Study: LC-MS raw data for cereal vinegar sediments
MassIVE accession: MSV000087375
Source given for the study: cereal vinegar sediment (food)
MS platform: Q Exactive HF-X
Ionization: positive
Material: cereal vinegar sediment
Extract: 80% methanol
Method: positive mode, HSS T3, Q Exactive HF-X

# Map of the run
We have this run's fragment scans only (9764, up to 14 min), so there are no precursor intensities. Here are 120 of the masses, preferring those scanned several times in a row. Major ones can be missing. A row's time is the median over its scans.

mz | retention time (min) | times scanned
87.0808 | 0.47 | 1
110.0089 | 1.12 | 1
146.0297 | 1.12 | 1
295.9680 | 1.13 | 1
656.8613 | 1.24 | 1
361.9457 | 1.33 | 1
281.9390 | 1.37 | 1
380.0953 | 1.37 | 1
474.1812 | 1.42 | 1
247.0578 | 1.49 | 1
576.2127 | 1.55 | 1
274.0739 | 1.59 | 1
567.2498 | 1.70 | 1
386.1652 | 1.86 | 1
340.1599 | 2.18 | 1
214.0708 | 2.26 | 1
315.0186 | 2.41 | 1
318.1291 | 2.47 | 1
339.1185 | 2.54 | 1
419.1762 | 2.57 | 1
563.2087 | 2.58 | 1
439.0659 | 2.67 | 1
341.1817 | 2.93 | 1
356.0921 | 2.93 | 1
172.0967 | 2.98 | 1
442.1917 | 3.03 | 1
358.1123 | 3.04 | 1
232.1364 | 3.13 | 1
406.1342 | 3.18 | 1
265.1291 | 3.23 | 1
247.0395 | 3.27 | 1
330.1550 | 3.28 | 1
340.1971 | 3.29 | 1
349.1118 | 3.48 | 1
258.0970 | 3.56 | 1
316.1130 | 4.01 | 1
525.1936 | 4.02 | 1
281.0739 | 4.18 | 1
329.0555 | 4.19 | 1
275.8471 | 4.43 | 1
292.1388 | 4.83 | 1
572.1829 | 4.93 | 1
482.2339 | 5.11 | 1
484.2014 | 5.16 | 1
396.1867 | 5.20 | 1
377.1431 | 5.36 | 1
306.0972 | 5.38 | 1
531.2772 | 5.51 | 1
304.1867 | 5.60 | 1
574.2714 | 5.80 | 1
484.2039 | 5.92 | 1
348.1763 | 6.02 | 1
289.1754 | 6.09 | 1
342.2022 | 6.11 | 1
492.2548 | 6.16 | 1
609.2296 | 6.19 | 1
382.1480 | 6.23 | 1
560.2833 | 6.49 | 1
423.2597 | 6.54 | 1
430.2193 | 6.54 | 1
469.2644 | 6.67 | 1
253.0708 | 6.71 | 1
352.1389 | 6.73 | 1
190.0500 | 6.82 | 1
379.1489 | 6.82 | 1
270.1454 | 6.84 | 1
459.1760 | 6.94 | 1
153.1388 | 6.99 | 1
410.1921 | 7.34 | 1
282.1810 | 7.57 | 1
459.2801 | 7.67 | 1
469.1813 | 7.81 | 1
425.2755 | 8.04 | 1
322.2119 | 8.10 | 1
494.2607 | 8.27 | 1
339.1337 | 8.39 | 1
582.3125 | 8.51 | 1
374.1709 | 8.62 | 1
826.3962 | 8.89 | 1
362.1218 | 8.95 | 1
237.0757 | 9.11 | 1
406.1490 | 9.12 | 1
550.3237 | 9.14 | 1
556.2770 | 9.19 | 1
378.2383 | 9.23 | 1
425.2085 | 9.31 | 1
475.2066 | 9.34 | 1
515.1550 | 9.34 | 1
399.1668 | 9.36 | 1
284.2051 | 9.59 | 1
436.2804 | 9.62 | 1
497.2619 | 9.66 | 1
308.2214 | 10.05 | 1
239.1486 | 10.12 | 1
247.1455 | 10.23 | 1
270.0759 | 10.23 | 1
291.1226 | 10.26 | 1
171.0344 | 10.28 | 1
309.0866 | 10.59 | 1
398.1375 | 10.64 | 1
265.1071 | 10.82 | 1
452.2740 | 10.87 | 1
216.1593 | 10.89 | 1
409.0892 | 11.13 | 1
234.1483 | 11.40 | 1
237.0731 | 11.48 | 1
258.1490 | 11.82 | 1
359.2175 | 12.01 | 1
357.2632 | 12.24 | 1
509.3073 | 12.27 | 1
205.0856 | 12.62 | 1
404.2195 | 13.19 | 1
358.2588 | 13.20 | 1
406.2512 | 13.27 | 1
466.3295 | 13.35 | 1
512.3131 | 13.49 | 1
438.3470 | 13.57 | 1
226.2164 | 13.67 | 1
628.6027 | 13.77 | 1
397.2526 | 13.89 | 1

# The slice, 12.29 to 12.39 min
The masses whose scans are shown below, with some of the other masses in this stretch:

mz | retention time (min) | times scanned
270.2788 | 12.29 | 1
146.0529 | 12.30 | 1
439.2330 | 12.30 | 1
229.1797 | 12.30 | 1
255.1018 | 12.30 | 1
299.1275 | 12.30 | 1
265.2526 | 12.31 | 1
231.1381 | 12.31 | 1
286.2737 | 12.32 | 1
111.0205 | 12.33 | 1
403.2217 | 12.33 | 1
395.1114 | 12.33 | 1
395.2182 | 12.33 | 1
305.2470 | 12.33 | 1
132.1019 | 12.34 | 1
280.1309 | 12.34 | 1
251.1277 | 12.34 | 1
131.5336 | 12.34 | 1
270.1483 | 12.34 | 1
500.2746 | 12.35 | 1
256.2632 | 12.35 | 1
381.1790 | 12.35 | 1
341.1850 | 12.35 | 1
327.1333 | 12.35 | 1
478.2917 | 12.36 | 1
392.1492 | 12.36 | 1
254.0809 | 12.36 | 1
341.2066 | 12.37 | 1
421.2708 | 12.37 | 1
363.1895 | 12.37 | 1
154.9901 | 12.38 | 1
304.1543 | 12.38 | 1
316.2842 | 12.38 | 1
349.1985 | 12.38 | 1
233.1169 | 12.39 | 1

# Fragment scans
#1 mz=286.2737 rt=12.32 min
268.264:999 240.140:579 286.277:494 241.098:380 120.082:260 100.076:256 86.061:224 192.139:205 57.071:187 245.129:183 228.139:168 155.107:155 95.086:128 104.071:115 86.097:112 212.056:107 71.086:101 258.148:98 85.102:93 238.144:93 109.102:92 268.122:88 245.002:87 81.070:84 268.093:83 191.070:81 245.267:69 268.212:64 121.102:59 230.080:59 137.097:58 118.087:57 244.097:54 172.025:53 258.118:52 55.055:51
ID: Ion C17H36NO2+, likely [M+H]+ of C17H35NO2; structure open.
Peaks: 55.055: C4H7+; 57.071: C4H9+; 71.086: C5H11+; 81.070: C6H9+; 85.102: C6H13+; 86.061: C4H8NO+; 86.097: C5H12N+; 95.086: C7H11+; 100.076: C5H10NO+; 104.071: C4H10NO2+; 109.102: C8H13+; 118.087: C5H12NO2+; 121.102: C9H13+; 137.097: C9H13O+; 155.107: C9H15O2+; 268.264: C17H34NO+ (loss of H2O); 286.277: C17H36NO2+ precursor

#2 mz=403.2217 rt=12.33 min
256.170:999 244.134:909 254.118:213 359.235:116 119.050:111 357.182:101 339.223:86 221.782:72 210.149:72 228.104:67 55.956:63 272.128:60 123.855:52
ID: Precursor loses CO2 to 359.235, C2H6O to 357.182. Ranked ion formulas (unconfirmed): C22H31N2O5+, score 0.38. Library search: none.

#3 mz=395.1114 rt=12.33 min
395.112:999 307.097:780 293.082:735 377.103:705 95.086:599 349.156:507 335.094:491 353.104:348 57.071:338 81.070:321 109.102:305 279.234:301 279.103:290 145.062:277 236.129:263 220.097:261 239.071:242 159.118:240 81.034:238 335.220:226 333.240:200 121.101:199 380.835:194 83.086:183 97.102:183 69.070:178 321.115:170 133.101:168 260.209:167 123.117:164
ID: Ion formula probably C22H19O7+. This scan alone may not settle the call.
Peaks: 57.071: C4H9+; 69.070: C5H9+; 81.034: C5H5O+; 81.070: C6H9+; 83.086: C6H11+; 95.086: C7H11+; 133.101: C10H13+; 239.071: C15H11O3+; 279.103: C18H15O3+; 293.082: C18H13O4+; 321.115: C20H17O4+ (loss of C2H2O3); 335.094: C20H15O5+ (loss of C2H4O2); 353.104: C20H17O6+ (loss of C2H2O); 377.103: C22H17O6+ (loss of H2O); 395.112: C22H19O7+ precursor

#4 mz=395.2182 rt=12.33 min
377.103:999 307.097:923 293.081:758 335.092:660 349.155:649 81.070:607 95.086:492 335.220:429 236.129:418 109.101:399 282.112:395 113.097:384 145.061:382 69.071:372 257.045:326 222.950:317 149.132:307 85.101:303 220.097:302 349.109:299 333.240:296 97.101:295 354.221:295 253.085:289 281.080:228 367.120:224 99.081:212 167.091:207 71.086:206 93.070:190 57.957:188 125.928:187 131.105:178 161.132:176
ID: Low-mass fragments fit 113.097 C7H13O+, 109.101 C8H13+, 99.081 C6H11O+, 97.101 C7H13+, 95.086 C7H11+, 93.070 C7H9+, 85.101 C6H13+, 81.070 C6H9+, 71.086 C5H11+, 69.071 C5H9+. No confident formula. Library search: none.

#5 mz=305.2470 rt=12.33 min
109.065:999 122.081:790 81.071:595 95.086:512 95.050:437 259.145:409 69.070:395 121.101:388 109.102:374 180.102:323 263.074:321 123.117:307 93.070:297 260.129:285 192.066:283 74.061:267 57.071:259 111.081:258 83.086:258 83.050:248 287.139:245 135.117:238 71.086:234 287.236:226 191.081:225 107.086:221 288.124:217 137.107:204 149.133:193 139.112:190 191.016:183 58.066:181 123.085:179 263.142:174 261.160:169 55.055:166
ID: Low-mass fragments fit 149.133 C11H17+, 139.112 C9H15O+, 135.117 C10H15+, 121.101 C9H13+, 111.081 C7H11O+, 109.102 C8H13+, 109.065 C7H9O+, 107.086 C8H11+, 95.086 C7H11+, 95.050 C6H7O+, 93.070 C7H9+, 83.086 C6H11+, 83.050 C5H7O+, 81.071 C6H9+, 74.061 C3H8NO+, 71.086 C5H11+, 69.070 C5H9+, 58.066 C3H8N+, 55.055 C4H7+. No confident formula. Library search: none.

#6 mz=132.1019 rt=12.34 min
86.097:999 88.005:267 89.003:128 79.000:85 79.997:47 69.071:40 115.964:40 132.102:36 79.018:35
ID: Ion C6H14NO2+, likely [M+H]+ of C6H13NO2; structure open. Likely class: Carboxylic acids and derivatives.
Possible structures for C6H13NO2 [M+H]+ (probability): 0.07 Leucine, CC(C)CC(N)C(=O)O; 0.06 Isoleucine, CCC(C)C(N)C(=O)O; 0.04 Norleucine, CCCCC(N)C(=O)O; 0.83 not listed
Peaks: 69.071: C5H9+ (loss of CH5NO2); 86.097: C5H12N+ (loss of CH2O2); 132.102: C6H14NO2+ precursor

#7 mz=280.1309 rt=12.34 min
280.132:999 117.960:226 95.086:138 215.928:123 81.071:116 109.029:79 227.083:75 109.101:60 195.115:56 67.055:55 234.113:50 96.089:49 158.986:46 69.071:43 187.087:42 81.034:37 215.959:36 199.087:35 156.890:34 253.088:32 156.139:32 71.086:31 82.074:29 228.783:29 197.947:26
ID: Ion formula probably C16H19NNaO2+. This ion alone may not settle the call.

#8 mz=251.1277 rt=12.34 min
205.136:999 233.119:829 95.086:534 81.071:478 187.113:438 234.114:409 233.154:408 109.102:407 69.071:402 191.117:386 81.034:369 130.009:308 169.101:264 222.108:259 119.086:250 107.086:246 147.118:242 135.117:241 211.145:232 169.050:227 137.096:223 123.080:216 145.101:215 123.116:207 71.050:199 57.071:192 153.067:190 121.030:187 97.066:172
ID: Composition C14H19O4+; not identified further.
Peaks: 57.071: C4H9+; 69.071: C5H9+; 71.050: C4H7O+; 81.034: C5H5O+; 81.071: C6H9+; 95.086: C7H11+; 97.066: C6H9O+; 107.086: C8H11+; 109.102: C8H13+; 119.086: C9H11+; 121.030: C7H5O2+; 135.117: C10H15+; 137.096: C9H13O+; 145.101: C11H13+; 147.118: C11H15+; 169.050: C8H9O4+ (loss of C6H10); 169.101: C13H13+; 187.113: C13H15O+ (loss of CH2O2 + H2O); 233.119: C14H17O3+ (loss of H2O)

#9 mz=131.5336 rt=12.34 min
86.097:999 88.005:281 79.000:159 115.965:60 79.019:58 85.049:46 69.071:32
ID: No confident formula. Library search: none.

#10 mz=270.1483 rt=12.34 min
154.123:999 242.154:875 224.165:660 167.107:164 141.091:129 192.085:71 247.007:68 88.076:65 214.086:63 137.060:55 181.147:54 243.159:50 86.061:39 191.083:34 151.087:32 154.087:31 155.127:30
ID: Precursor loses CO to 242.154. Low-mass fragments fit 154.123 C9H16NO+, 141.091 C8H13O2+, 88.076 C4H10NO+. No confident formula. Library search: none.

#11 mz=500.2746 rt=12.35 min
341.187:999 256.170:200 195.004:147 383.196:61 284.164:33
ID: Tentatively GP-NAE 18:2, CCCCCC=CCC=CCCCCCCCC(=O)NCCOP(=O)(O)OCC(O)CO or a related isomer (C23H44NO7P, [M+Na]+). This ion alone may not settle the call.
Peaks: 195.004: C3H9NaO6P+; 341.187: C16H31NaO4P+

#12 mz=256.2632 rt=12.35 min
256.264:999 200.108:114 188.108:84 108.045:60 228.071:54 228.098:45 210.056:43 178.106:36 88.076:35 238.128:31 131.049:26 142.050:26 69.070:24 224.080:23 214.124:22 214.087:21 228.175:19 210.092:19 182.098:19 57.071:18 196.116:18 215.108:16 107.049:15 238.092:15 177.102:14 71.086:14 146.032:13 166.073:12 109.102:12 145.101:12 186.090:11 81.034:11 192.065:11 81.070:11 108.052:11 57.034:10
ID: Low-mass fragments fit 88.076 C4H10NO+, 71.086 C5H11+, 69.070 C5H9+, 57.071 C4H9+, 57.034 C3H5O+. No confident formula. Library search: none.

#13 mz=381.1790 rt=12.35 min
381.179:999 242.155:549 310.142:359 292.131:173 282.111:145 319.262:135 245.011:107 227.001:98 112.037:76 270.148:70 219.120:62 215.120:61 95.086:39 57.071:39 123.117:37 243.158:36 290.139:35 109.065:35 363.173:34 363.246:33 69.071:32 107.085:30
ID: Low-mass fragments fit 123.117 C9H15+, 109.065 C7H9O+, 95.086 C7H11+, 69.071 C5H9+. No confident formula. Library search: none.

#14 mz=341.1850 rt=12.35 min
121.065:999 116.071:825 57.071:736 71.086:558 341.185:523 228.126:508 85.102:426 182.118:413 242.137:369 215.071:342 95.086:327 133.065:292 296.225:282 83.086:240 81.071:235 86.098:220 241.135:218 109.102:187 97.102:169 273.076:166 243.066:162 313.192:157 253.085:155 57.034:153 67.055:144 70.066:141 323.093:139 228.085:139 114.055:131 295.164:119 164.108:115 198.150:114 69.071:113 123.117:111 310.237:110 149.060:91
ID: Precursor loses CO to 313.192. Low-mass fragments fit 164.108 C10H14NO+, 123.117 C9H15+, 121.065 C8H9O+, 116.071 C5H10NO2+, 114.055 C5H8NO2+, 109.102 C8H13+, 97.102 C7H13+, 95.086 C7H11+, 85.102 C6H13+, 83.086 C6H11+, 81.071 C6H9+, 71.086 C5H11+, 70.066 C4H8N+, 69.071 C5H9+, 67.055 C5H7+, 57.071 C4H9+. Ranked ion formulas (unconfirmed): C20H25N2O3+, score 0.23. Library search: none.

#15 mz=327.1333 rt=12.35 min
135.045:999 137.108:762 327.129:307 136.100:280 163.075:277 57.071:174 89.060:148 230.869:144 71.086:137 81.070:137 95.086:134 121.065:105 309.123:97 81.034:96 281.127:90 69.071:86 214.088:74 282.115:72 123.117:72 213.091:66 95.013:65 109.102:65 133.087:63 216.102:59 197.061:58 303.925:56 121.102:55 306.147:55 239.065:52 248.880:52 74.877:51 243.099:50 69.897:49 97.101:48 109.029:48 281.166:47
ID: Formula C18H18N2O4 ([M+H]+), rings plus double bonds: 11. No structure assigned.
Peaks: 57.071: C4H9+; 69.071: C5H9+; 71.086: C5H11+; 81.034: C5H5O+; 81.070: C6H9+; 95.013: C5H3O2+; 95.086: C7H11+; 97.101: C7H13+; 109.029: C6H5O2+; 109.102: C8H13+; 121.065: C8H9O+; 121.102: C9H13+; 135.045: C8H7O2+; 136.100: C8H12N2+•; 137.108: C8H13N2+; 163.075: C10H11O2+; 197.061: C13H9O2+; 213.091: C14H13O2+; 214.088: C13H12NO2+; 216.102: C13H14NO2+

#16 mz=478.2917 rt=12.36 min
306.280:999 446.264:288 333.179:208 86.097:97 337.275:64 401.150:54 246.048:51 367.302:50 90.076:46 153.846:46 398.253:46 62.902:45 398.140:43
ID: Elutes with scan 11, and the two masses fit one molecule, C23H44NO7P, as [M+Na]+ there and [M+H]+ here. Tentatively GP-NAE 18:2, CCCCCC=CCC=CCCCCCCCC(=O)NCCOP(=O)(O)OCC(O)CO or a related isomer (C23H44NO7P, [M+H]+). This scan alone may not settle the call.
Peaks: 86.097: C5H12N+; 306.280: C20H36NO+; 337.275: C21H37O3+

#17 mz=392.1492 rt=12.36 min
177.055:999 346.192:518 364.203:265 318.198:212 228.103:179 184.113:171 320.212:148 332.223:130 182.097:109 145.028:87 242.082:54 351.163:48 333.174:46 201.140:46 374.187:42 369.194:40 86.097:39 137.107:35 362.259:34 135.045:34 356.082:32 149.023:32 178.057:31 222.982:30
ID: Ion C23H22NO5+, likely [M+H]+ of C23H21NO5; structure open.
Peaks: 145.028: C9H5O2+; 177.055: C10H9O3+; 182.097: C13H12N+; 184.113: C13H14N+; 228.103: C14H14NO2+; 242.082: C14H12NO3+

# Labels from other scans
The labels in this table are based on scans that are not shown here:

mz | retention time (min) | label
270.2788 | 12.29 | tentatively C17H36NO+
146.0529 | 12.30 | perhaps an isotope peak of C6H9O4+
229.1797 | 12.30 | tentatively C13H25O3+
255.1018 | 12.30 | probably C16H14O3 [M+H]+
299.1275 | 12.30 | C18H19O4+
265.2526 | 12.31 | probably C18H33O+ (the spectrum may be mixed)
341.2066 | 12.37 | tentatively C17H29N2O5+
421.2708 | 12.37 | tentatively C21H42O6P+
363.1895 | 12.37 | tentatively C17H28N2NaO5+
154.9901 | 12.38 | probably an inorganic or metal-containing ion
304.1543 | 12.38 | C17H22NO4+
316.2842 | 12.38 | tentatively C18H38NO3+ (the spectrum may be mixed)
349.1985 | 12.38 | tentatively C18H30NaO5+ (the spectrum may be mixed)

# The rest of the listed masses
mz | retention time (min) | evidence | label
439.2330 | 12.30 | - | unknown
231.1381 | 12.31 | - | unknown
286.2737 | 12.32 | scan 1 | probably C17H35NO2 [M+H]+
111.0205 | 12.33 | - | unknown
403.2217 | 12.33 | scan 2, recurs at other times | unknown (perhaps background, or a peak's tail)
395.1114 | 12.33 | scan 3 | tentatively C22H19O7+
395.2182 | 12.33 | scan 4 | unknown
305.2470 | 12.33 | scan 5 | unknown
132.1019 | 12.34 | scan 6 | probably C6H13NO2 [M+H]+
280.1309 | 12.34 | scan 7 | tentatively C16H19NNaO2+
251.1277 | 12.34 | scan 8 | C14H19O4+
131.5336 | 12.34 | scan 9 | unknown
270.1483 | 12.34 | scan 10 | unknown
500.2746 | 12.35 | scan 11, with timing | probably [M+Na]+ of the molecule that gives 478.2917 (tentatively GP-NAE 18:2 or an isomer)
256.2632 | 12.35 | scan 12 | unknown
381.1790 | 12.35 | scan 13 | unknown
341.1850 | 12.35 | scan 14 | unknown
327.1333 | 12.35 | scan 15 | probably C18H18N2O4 [M+H]+
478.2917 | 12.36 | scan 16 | tentatively GP-NAE 18:2 or an isomer, C23H44NO7P [M+H]+
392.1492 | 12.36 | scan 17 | probably C23H21NO5 [M+H]+
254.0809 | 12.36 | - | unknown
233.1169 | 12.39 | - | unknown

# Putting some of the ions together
- At 12.36 min, 2 masses probably come from one molecule, tentatively GP-NAE 18:2 or an isomer (C23H44NO7P): 478.2917 [M+H]+ and 500.2746 [M+Na]+.